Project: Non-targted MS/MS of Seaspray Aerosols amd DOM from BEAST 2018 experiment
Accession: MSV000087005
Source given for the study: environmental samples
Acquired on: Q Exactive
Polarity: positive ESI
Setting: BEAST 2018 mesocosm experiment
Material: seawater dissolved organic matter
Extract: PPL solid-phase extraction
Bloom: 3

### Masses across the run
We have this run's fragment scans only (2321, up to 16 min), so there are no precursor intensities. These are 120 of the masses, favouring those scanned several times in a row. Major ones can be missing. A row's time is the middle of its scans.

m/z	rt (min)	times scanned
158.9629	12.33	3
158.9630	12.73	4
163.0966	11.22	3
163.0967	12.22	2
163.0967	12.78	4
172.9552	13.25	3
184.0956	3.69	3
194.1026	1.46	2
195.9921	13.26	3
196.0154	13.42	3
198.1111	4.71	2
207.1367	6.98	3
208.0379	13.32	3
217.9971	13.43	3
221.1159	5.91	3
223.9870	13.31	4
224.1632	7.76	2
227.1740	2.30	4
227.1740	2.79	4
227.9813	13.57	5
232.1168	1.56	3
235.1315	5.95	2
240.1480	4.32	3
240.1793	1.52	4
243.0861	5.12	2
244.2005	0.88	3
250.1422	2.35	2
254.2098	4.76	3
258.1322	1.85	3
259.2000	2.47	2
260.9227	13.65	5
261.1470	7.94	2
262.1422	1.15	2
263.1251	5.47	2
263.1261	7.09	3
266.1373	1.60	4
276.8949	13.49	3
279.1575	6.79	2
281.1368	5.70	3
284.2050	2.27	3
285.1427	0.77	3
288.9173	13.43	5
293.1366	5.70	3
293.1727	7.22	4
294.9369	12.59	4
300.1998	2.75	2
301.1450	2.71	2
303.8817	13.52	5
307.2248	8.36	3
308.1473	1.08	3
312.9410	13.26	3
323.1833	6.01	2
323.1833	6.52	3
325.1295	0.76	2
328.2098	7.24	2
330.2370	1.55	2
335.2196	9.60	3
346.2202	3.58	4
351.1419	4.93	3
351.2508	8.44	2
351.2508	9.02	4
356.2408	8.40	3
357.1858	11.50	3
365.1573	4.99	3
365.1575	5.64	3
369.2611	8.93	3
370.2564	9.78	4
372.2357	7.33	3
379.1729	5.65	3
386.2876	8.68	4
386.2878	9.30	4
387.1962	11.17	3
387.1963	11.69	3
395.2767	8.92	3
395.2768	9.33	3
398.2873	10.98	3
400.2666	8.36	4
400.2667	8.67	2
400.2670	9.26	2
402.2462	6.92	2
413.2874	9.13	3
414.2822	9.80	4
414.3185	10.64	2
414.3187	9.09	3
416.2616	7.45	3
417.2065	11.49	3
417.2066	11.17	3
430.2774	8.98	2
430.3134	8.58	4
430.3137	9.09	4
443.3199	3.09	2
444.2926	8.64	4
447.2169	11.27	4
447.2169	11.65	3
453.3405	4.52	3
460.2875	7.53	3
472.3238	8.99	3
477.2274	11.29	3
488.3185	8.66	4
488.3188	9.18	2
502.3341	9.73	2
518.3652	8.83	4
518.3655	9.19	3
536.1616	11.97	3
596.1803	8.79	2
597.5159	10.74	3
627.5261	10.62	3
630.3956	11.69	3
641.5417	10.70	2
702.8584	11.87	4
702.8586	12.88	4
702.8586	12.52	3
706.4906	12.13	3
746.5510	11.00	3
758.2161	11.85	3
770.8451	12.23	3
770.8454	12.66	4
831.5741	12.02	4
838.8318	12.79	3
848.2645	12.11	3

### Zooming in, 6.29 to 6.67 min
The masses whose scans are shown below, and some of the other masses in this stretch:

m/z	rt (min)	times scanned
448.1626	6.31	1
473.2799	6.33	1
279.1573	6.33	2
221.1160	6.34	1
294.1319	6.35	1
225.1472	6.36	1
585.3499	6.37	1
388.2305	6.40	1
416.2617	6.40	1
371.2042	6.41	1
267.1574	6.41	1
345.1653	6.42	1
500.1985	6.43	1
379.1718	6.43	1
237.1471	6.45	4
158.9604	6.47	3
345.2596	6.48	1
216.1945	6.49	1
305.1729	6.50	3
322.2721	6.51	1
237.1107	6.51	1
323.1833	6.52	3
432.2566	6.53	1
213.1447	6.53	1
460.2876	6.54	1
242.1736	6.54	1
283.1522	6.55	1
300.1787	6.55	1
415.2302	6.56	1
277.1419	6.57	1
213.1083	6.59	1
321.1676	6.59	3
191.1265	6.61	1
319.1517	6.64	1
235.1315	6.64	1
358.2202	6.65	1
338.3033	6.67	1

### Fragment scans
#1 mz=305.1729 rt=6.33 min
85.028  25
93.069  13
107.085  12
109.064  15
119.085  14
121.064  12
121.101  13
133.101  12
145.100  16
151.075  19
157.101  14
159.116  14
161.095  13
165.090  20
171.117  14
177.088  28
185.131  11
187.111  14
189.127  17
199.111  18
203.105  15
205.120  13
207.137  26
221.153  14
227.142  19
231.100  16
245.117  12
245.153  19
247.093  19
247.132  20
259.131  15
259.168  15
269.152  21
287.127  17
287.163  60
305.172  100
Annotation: Ion formula C18H25O4+; adduct and structure open. Estimated probability 1.00.
Peaks:
- 305.172 = C18H25O4+ precursor
- 287.163 = C18H23O3+ (loss of H2O)
- 269.152 = C18H21O2+ (loss of 2 H2O)
- 259.168 = C17H23O2+ (loss of CH2O2)
- 259.131 = C16H19O3+ (loss of C2H6O)
- 247.132 = C15H19O3+ (loss of C3H6O)
- 245.153 = C16H21O2+ (loss of C2H4O2)
- 245.117 = C15H17O3+ (loss of C3H8O)
- 231.100 = C14H15O3+ (loss of C4H10O)
- 227.142 = C16H19O+ (loss of C2H6O3)
- 221.153 = C14H21O2+ (loss of C4H4O2)
- 207.137 = C13H19O2+ (loss of C5H6O2)
- 205.120 = C13H17O2+
- 203.105 = C13H15O2+
- 199.111 = C14H15O+
- 189.127 = C13H17O+
- 187.111 = C13H15O+
- 185.131 = C14H17+
- 171.117 = C13H15+
- 165.090 = C10H13O2+
- 161.095 = C11H13O+
- 159.116 = C12H15+
- 157.101 = C12H13+
- 151.075 = C9H11O2+
- 145.100 = C11H13+
- 133.101 = C10H13+
- 121.101 = C9H13+
- 121.064 = C8H9O+
- 119.085 = C9H11+
- 109.064 = C7H9O+
- 107.085 = C8H11+
- 93.069 = C7H9+
- 85.028 = C4H5O2+

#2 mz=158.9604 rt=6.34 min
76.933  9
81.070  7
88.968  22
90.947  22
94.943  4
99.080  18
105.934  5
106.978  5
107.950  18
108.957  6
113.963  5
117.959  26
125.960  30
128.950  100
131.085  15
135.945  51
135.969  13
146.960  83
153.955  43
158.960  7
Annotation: Reads as inorganic or metal-containing ion. Estimated probability 0.80.

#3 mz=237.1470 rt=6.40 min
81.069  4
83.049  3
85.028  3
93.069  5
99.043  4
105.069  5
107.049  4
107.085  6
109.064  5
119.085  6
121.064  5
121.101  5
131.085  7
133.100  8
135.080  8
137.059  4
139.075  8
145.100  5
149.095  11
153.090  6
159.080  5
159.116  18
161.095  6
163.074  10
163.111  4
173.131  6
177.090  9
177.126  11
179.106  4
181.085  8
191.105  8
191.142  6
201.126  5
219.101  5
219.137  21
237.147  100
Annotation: Ion formula C14H21O3+; adduct and structure open. Estimated probability 1.00.
Peaks:
- 237.147 = C14H21O3+ precursor
- 219.137 = C14H19O2+ (loss of H2O)
- 201.126 = C14H17O+ (loss of 2 H2O)
- 191.142 = C13H19O+ (loss of CH2O2)
- 191.105 = C12H15O2+ (loss of C2H6O)
- 181.085 = C10H13O3+ (loss of C4H8)
- 179.106 = C11H15O2+ (loss of C3H6O)
- 177.126 = C12H17O+ (loss of C2H4O2)
- 177.090 = C11H13O2+ (loss of C3H8O)
- 173.131 = C13H17+ (loss of CH2O2 + H2O)
- 163.111 = C11H15O+ (loss of C3H6O2)
- 163.074 = C10H11O2+ (loss of C4H10O)
- 161.095 = C11H13O+ (loss of C3H8O2)
- 159.116 = C12H15+ (loss of C2H6O3)
- 159.080 = C11H11O+
- 153.090 = C9H13O2+ (loss of C5H8O)
- 149.095 = C10H13O+ (loss of C4H8O2)
- 145.100 = C11H13+ (loss of C3H8O3)
- 139.075 = C8H11O2+ (loss of C6H10O)
- 137.059 = C8H9O2+
- 135.080 = C9H11O+
- 133.100 = C10H13+
- 131.085 = C10H11+
- 121.101 = C9H13+
- 121.064 = C8H9O+
- 119.085 = C9H11+
- 109.064 = C7H9O+
- 107.085 = C8H11+
- 107.049 = C7H7O+
- 105.069 = C8H9+
- 99.043 = C5H7O2+
- 93.069 = C7H9+
- 85.028 = C4H5O2+
- 83.049 = C5H7O+
- 81.069 = C6H9+

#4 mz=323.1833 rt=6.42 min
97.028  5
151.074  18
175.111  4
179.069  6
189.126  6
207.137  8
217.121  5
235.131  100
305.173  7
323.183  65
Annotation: Ion formula C18H27O5+; adduct and structure open. Estimated probability 1.00.
Peaks:
- 323.183 = C18H27O5+ precursor
- 305.173 = C18H25O4+ (loss of H2O)
- 235.131 = C14H19O3+ (loss of C4H8O2)
- 217.121 = C14H17O2+
- 207.137 = C13H19O2+
- 189.126 = C13H17O+
- 179.069 = C10H11O3+
- 175.111 = C12H15O+
- 151.074 = C9H11O2+
- 97.028 = C5H5O2+

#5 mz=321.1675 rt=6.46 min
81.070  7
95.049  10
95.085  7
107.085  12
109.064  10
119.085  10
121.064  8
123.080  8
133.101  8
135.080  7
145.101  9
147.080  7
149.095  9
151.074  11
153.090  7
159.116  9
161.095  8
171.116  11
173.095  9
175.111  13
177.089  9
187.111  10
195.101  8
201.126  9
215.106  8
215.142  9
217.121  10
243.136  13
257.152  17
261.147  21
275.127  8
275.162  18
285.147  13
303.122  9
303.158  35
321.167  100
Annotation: Ion C18H25O5+, likely [M+H]+ of C18H24O5; structure open. Estimated probability 0.84.
Peaks:
- 321.167 = C18H25O5+ precursor
- 303.158 = C18H23O4+ (loss of H2O)
- 285.147 = C18H21O3+ (loss of 2 H2O)
- 275.162 = C17H23O3+ (loss of CH2O2)
- 261.147 = C16H21O3+ (loss of C2H4O2)
- 257.152 = C17H21O2+ (loss of CH2O2 + H2O)
- 243.136 = C16H19O2+ (loss of C2H6O3)
- 217.121 = C14H17O2+
- 215.142 = C15H19O+
- 215.106 = C14H15O2+
- 201.126 = C14H17O+
- 195.101 = C11H15O3+
- 187.111 = C13H15O+
- 177.089 = C11H13O2+
- 175.111 = C12H15O+
- 173.095 = C12H13O+
- 171.116 = C13H15+
- 161.095 = C11H13O+
- 159.116 = C12H15+
- 153.090 = C9H13O2+
- 151.074 = C9H11O2+
- 149.095 = C10H13O+
- 147.080 = C10H11O+
- 145.101 = C11H13+
- 135.080 = C9H11O+
- 133.101 = C10H13+
- 123.080 = C8H11O+
- 121.064 = C8H9O+
- 119.085 = C9H11+
- 109.064 = C7H9O+
- 107.085 = C8H11+
- 95.085 = C7H11+
- 95.049 = C6H7O+
- 81.070 = C6H9+

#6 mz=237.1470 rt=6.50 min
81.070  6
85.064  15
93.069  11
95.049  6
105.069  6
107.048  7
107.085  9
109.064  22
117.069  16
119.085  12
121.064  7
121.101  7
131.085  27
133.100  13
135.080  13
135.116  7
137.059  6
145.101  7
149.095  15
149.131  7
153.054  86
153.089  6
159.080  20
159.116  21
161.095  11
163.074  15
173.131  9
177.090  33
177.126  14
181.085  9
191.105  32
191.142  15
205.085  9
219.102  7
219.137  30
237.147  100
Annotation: Ion formula C14H21O3+; adduct and structure open. Estimated probability 1.00.
Peaks:
- 237.147 = C14H21O3+ precursor
- 219.137 = C14H19O2+ (loss of H2O)
- 191.142 = C13H19O+ (loss of CH2O2)
- 191.105 = C12H15O2+ (loss of C2H6O)
- 181.085 = C10H13O3+ (loss of C4H8)
- 177.126 = C12H17O+ (loss of C2H4O2)
- 177.090 = C11H13O2+ (loss of C3H8O)
- 173.131 = C13H17+ (loss of CH2O2 + H2O)
- 163.074 = C10H11O2+ (loss of C4H10O)
- 161.095 = C11H13O+ (loss of C3H8O2)
- 159.116 = C12H15+ (loss of C2H6O3)
- 159.080 = C11H11O+
- 153.089 = C9H13O2+ (loss of C5H8O)
- 153.054 = C8H9O3+ (loss of C6H12)
- 149.131 = C11H17+ (loss of C3H4O3)
- 149.095 = C10H13O+ (loss of C4H8O2)
- 145.101 = C11H13+ (loss of C3H8O3)
- 137.059 = C8H9O2+
- 135.116 = C10H15+
- 135.080 = C9H11O+
- 133.100 = C10H13+
- 131.085 = C10H11+
- 121.101 = C9H13+
- 121.064 = C8H9O+
- 119.085 = C9H11+
- 117.069 = C9H9+
- 109.064 = C7H9O+
- 107.085 = C8H11+
- 107.048 = C7H7O+
- 105.069 = C8H9+
- 95.049 = C6H7O+
- 93.069 = C7H9+
- 85.064 = C5H9O+
- 81.070 = C6H9+

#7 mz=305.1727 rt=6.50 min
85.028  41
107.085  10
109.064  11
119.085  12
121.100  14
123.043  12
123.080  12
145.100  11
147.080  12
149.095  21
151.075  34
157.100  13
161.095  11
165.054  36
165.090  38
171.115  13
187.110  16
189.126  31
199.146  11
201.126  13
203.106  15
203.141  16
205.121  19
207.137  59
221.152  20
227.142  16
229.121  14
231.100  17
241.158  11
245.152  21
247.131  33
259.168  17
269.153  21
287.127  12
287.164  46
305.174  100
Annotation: Ion formula C18H25O4+; adduct and structure open. Estimated probability 1.00.
Peaks:
- 305.174 = C18H25O4+ precursor
- 259.168 = C17H23O2+ (loss of CH2O2)
- 247.131 = C15H19O3+ (loss of C3H6O)
- 245.152 = C16H21O2+ (loss of C2H4O2)
- 231.100 = C14H15O3+ (loss of C4H10O)
- 229.121 = C15H17O2+ (loss of C3H8O2)
- 227.142 = C16H19O+ (loss of C2H6O3)
- 221.152 = C14H21O2+ (loss of C4H4O2)
- 207.137 = C13H19O2+ (loss of C5H6O2)
- 205.121 = C13H17O2+
- 203.141 = C14H19O+
- 203.106 = C13H15O2+
- 201.126 = C14H17O+
- 199.146 = C15H19+
- 189.126 = C13H17O+
- 187.110 = C13H15O+
- 171.115 = C13H15+
- 165.090 = C10H13O2+
- 165.054 = C9H9O3+
- 161.095 = C11H13O+
- 157.100 = C12H13+
- 151.075 = C9H11O2+
- 149.095 = C10H13O+
- 147.080 = C10H11O+
- 145.100 = C11H13+
- 123.080 = C8H11O+
- 123.043 = C7H7O2+
- 121.100 = C9H13+
- 119.085 = C9H11+
- 109.064 = C7H9O+
- 107.085 = C8H11+
- 85.028 = C4H5O2+

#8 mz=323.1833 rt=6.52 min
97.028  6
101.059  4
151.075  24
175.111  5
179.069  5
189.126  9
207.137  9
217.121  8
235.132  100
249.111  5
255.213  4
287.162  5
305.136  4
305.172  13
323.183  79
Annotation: Ion formula C18H27O5+; adduct and structure open. Estimated probability 1.00.
Peaks:
- 323.183 = C18H27O5+ precursor
- 305.172 = C18H25O4+ (loss of H2O)
- 287.162 = C18H23O3+ (loss of 2 H2O)
- 249.111 = C14H17O4+ (loss of C4H10O)
- 235.132 = C14H19O3+ (loss of C4H8O2)
- 217.121 = C14H17O2+
- 207.137 = C13H19O2+
- 189.126 = C13H17O+
- 179.069 = C10H11O3+
- 175.111 = C12H15O+
- 151.075 = C9H11O2+
- 101.059 = C5H9O2+
- 97.028 = C5H5O2+

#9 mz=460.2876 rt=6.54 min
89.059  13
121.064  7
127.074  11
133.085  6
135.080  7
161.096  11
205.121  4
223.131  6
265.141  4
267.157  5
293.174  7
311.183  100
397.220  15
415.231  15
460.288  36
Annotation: Ion C23H42NO8+, likely [M+NH4]+ of C23H38O8; structure open. Estimated probability 0.71.
Peaks:
- 460.288 = C23H42NO8+ precursor
- 415.231 = C21H35O8+ (loss of C2H7N)
- 397.220 = C21H33O7+
- 311.183 = C17H27O5+
- 267.157 = C15H23O4+
- 223.131 = C13H19O3+
- 205.121 = C13H17O2+
- 161.096 = C11H13O+
- 135.080 = C9H11O+
- 133.085 = C6H13O3+
- 127.074 = C7H11O2+
- 121.064 = C8H9O+
- 89.059 = C4H9O2+

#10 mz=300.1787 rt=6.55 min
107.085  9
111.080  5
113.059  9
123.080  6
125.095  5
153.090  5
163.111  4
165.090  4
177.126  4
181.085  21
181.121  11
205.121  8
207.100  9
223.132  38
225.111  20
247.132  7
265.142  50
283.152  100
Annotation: Ion C15H26NO5+, likely [M+NH4]+ of C15H22O5; structure open. Estimated probability 0.99.
Peaks:
- 283.152 = C15H23O5+ (loss of NH3)
- 265.142 = C15H21O4+ (loss of H2O + NH3)
- 247.132 = C15H19O3+ (loss of 2 H2O + NH3)
- 225.111 = C12H17O4+ (loss of C3H9NO)
- 223.132 = C13H19O3+ (loss of C2H7NO2)
- 207.100 = C12H15O3+
- 205.121 = C13H17O2+
- 181.121 = C11H17O2+
- 181.085 = C10H13O3+
- 177.126 = C12H17O+
- 165.090 = C10H13O2+
- 163.111 = C11H15O+
- 153.090 = C9H13O2+
- 125.095 = C8H13O+
- 123.080 = C8H11O+
- 113.059 = C6H9O2+
- 111.080 = C7H11O+
- 107.085 = C8H11+

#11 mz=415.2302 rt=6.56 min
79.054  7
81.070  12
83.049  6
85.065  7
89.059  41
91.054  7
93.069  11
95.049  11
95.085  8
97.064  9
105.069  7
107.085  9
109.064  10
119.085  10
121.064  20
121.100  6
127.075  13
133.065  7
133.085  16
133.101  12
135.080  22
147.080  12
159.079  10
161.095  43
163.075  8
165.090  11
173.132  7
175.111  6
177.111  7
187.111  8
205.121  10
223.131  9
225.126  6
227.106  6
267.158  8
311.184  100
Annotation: Tentative composition C21H35O8+. Estimated probability 0.56.
Peaks:
- 311.184 = C17H27O5+
- 225.126 = C16H17O+
- 223.131 = C13H19O3+
- 205.121 = C13H17O2+
- 187.111 = C13H15O+
- 177.111 = C8H17O4+
- 175.111 = C12H15O+
- 173.132 = C13H17+
- 165.090 = C10H13O2+
- 163.075 = C10H11O2+
- 161.095 = C11H13O+
- 159.079 = C11H11O+
- 147.080 = C10H11O+
- 135.080 = C9H11O+
- 133.101 = C10H13+
- 133.085 = C6H13O3+
- 133.065 = C9H9O+
- 127.075 = C7H11O2+
- 121.100 = C9H13+
- 121.064 = C8H9O+
- 119.085 = C9H11+
- 109.064 = C7H9O+
- 107.085 = C8H11+
- 105.069 = C8H9+
- 97.064 = C6H9O+
- 95.085 = C7H11+
- 95.049 = C6H7O+
- 93.069 = C7H9+
- 91.054 = C7H7+
- 89.059 = C4H9O2+
- 85.065 = C5H9O+
- 83.049 = C5H7O+
- 81.070 = C6H9+
- 79.054 = C6H7+

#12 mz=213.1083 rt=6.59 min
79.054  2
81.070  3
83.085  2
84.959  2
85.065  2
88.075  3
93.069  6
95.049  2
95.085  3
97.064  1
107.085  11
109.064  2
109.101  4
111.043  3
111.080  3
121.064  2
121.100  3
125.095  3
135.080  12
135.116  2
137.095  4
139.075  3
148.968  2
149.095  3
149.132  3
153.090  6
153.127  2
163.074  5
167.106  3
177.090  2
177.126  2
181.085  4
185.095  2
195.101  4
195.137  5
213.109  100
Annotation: Tentative composition C9H18NaO4+. Estimated probability 0.66.
Peaks:
- 213.109 = C9H18NaO4+ precursor
- 153.090 = C9H13O2+
- 139.075 = C8H11O2+
- 137.095 = C9H13O+
- 135.080 = C9H11O+
- 125.095 = C8H13O+
- 121.100 = C9H13+
- 121.064 = C8H9O+
- 111.080 = C7H11O+
- 111.043 = C6H7O2+
- 109.101 = C8H13+
- 109.064 = C7H9O+
- 107.085 = C8H11+
- 97.064 = C6H9O+
- 95.085 = C7H11+
- 95.049 = C6H7O+
- 93.069 = C7H9+
- 85.065 = C5H9O+
- 83.085 = C6H11+
- 81.070 = C6H9+
- 79.054 = C6H7+

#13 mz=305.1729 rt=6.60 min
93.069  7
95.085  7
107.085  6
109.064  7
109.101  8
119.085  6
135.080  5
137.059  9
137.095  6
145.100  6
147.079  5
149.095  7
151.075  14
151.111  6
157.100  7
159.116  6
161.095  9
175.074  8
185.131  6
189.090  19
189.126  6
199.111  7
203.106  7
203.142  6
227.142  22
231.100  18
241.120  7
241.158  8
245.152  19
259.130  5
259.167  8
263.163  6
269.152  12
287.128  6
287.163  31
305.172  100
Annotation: Ion formula C18H25O4+; adduct and structure open. Estimated probability 1.00.
Peaks:
- 305.172 = C18H25O4+ precursor
- 287.163 = C18H23O3+ (loss of H2O)
- 269.152 = C18H21O2+ (loss of 2 H2O)
- 263.163 = C16H23O3+ (loss of C2H2O)
- 259.167 = C17H23O2+ (loss of CH2O2)
- 259.130 = C16H19O3+ (loss of C2H6O)
- 245.152 = C16H21O2+ (loss of C2H4O2)
- 241.158 = C17H21O+ (loss of CH2O2 + H2O)
- 241.120 = C16H17O2+
- 231.100 = C14H15O3+ (loss of C4H10O)
- 227.142 = C16H19O+ (loss of C2H6O3)
- 203.142 = C14H19O+
- 203.106 = C13H15O2+
- 199.111 = C14H15O+
- 189.126 = C13H17O+
- 189.090 = C12H13O2+
- 185.131 = C14H17+
- 175.074 = C11H11O2+
- 161.095 = C11H13O+
- 159.116 = C12H15+
- 157.100 = C12H13+
- 151.111 = C10H15O+
- 151.075 = C9H11O2+
- 149.095 = C10H13O+
- 147.079 = C10H11O+
- 145.100 = C11H13+
- 137.095 = C9H13O+
- 137.059 = C8H9O2+
- 135.080 = C9H11O+
- 119.085 = C9H11+
- 109.101 = C8H13+
- 109.064 = C7H9O+
- 107.085 = C8H11+
- 95.085 = C7H11+
- 93.069 = C7H9+

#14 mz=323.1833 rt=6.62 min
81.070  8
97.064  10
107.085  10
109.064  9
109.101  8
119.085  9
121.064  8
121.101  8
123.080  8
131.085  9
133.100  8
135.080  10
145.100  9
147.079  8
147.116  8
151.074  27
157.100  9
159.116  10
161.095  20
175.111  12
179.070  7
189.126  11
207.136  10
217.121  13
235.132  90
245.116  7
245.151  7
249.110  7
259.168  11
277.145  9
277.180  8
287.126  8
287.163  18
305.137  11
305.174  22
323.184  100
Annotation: Ion formula C18H27O5+; adduct and structure open. Estimated probability 1.00.
Peaks:
- 323.184 = C18H27O5+ precursor
- 259.168 = C17H23O2+ (loss of CH2O2 + H2O)
- 249.110 = C14H17O4+ (loss of C4H10O)
- 245.116 = C15H17O3+
- 235.132 = C14H19O3+ (loss of C4H8O2)
- 217.121 = C14H17O2+
- 207.136 = C13H19O2+
- 189.126 = C13H17O+
- 179.070 = C10H11O3+
- 175.111 = C12H15O+
- 161.095 = C11H13O+
- 159.116 = C12H15+
- 157.100 = C12H13+
- 151.074 = C9H11O2+
- 147.116 = C11H15+
- 147.079 = C10H11O+
- 145.100 = C11H13+
- 135.080 = C9H11O+
- 133.100 = C10H13+
- 131.085 = C10H11+
- 123.080 = C8H11O+
- 121.101 = C9H13+
- 121.064 = C8H9O+
- 119.085 = C9H11+
- 109.101 = C8H13+
- 109.064 = C7H9O+
- 107.085 = C8H11+
- 97.064 = C6H9O+
- 81.070 = C6H9+

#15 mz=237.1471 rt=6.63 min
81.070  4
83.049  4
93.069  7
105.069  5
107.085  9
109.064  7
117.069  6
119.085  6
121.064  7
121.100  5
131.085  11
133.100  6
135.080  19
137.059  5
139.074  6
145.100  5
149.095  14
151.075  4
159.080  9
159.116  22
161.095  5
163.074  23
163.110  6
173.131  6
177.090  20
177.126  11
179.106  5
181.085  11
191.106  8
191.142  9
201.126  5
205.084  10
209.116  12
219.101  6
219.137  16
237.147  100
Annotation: Ion C14H21O3+, likely [M+H]+ of C14H20O3; structure open. Estimated probability 0.88.
Peaks:
- 237.147 = C14H21O3+ precursor
- 219.137 = C14H19O2+ (loss of H2O)
- 209.116 = C12H17O3+ (loss of C2H4)
- 201.126 = C14H17O+ (loss of 2 H2O)
- 191.142 = C13H19O+ (loss of CH2O2)
- 191.106 = C12H15O2+ (loss of C2H6O)
- 181.085 = C10H13O3+ (loss of C4H8)
- 179.106 = C11H15O2+ (loss of C3H6O)
- 177.126 = C12H17O+ (loss of C2H4O2)
- 177.090 = C11H13O2+ (loss of C3H8O)
- 173.131 = C13H17+ (loss of CH2O2 + H2O)
- 163.110 = C11H15O+ (loss of C3H6O2)
- 163.074 = C10H11O2+ (loss of C4H10O)
- 161.095 = C11H13O+ (loss of C3H8O2)
- 159.116 = C12H15+ (loss of C2H6O3)
- 159.080 = C11H11O+
- 151.075 = C9H11O2+ (loss of C5H10O)
- 149.095 = C10H13O+ (loss of C4H8O2)
- 145.100 = C11H13+ (loss of C3H8O3)
- 139.074 = C8H11O2+ (loss of C6H10O)
- 137.059 = C8H9O2+
- 135.080 = C9H11O+
- 133.100 = C10H13+
- 131.085 = C10H11+
- 121.100 = C9H13+
- 121.064 = C8H9O+
- 119.085 = C9H11+
- 117.069 = C9H9+
- 109.064 = C7H9O+
- 107.085 = C8H11+
- 105.069 = C8H9+
- 93.069 = C7H9+
- 83.049 = C5H7O+
- 81.070 = C6H9+

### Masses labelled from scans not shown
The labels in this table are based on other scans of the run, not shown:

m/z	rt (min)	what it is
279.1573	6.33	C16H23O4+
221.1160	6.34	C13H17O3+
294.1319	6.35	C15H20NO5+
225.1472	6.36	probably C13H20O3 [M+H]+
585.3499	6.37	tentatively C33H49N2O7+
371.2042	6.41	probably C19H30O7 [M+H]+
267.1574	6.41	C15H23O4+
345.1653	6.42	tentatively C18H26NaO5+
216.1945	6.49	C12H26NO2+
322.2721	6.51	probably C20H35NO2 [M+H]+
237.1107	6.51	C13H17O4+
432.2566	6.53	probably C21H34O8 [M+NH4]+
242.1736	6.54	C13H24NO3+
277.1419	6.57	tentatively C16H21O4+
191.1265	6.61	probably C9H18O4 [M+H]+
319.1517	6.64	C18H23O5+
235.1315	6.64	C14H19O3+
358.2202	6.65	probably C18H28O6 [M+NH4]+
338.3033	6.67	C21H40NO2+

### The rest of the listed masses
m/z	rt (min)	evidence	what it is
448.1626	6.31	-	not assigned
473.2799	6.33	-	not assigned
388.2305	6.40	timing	probably [M+NH4]+ of the molecule that gives 371.2042 (C19H30O7)
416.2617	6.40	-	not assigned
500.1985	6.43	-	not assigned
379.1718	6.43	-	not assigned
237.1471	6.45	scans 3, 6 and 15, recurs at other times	probably C14H20O3 [M+H]+ (perhaps background, or a peak's tail)
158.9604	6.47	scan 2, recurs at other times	probably an inorganic or metal-containing ion (perhaps background, or a peak's tail)
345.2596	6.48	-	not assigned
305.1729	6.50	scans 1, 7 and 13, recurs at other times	C18H25O4+ (perhaps background, or a peak's tail)
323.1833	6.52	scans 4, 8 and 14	C18H27O5+
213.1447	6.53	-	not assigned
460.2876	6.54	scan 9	probably C23H38O8 [M+NH4]+
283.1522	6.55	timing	probably [M+H]+ of the molecule that gives 300.1787 (C15H22O5)
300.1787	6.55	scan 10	probably C15H22O5 [M+NH4]+
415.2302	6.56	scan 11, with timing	probably [M+H]+ of the molecule that gives 432.2566 (C21H34O8)
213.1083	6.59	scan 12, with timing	probably [M+Na]+ of the molecule that gives 191.1265 (C9H18O4)
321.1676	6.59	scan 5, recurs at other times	probably C18H24O5 [M+H]+ (perhaps background, or a peak's tail)

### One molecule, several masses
- At 6.41 min, 2 masses probably come from one molecule, C19H30O7: 371.2042 [M+H]+ and 388.2305 [M+NH4]+.
- At 6.53 min, 2 masses probably come from one molecule, C21H34O8: 432.2566 [M+NH4]+ and 415.2302 [M+H]+.
- At 6.55 min, 2 masses probably come from one molecule, C15H22O5: 300.1787 [M+NH4]+ and 283.1522 [M+H]+.
- At 6.61 min, 2 masses probably come from one molecule, C9H18O4: 191.1265 [M+H]+ and 213.1083 [M+Na]+.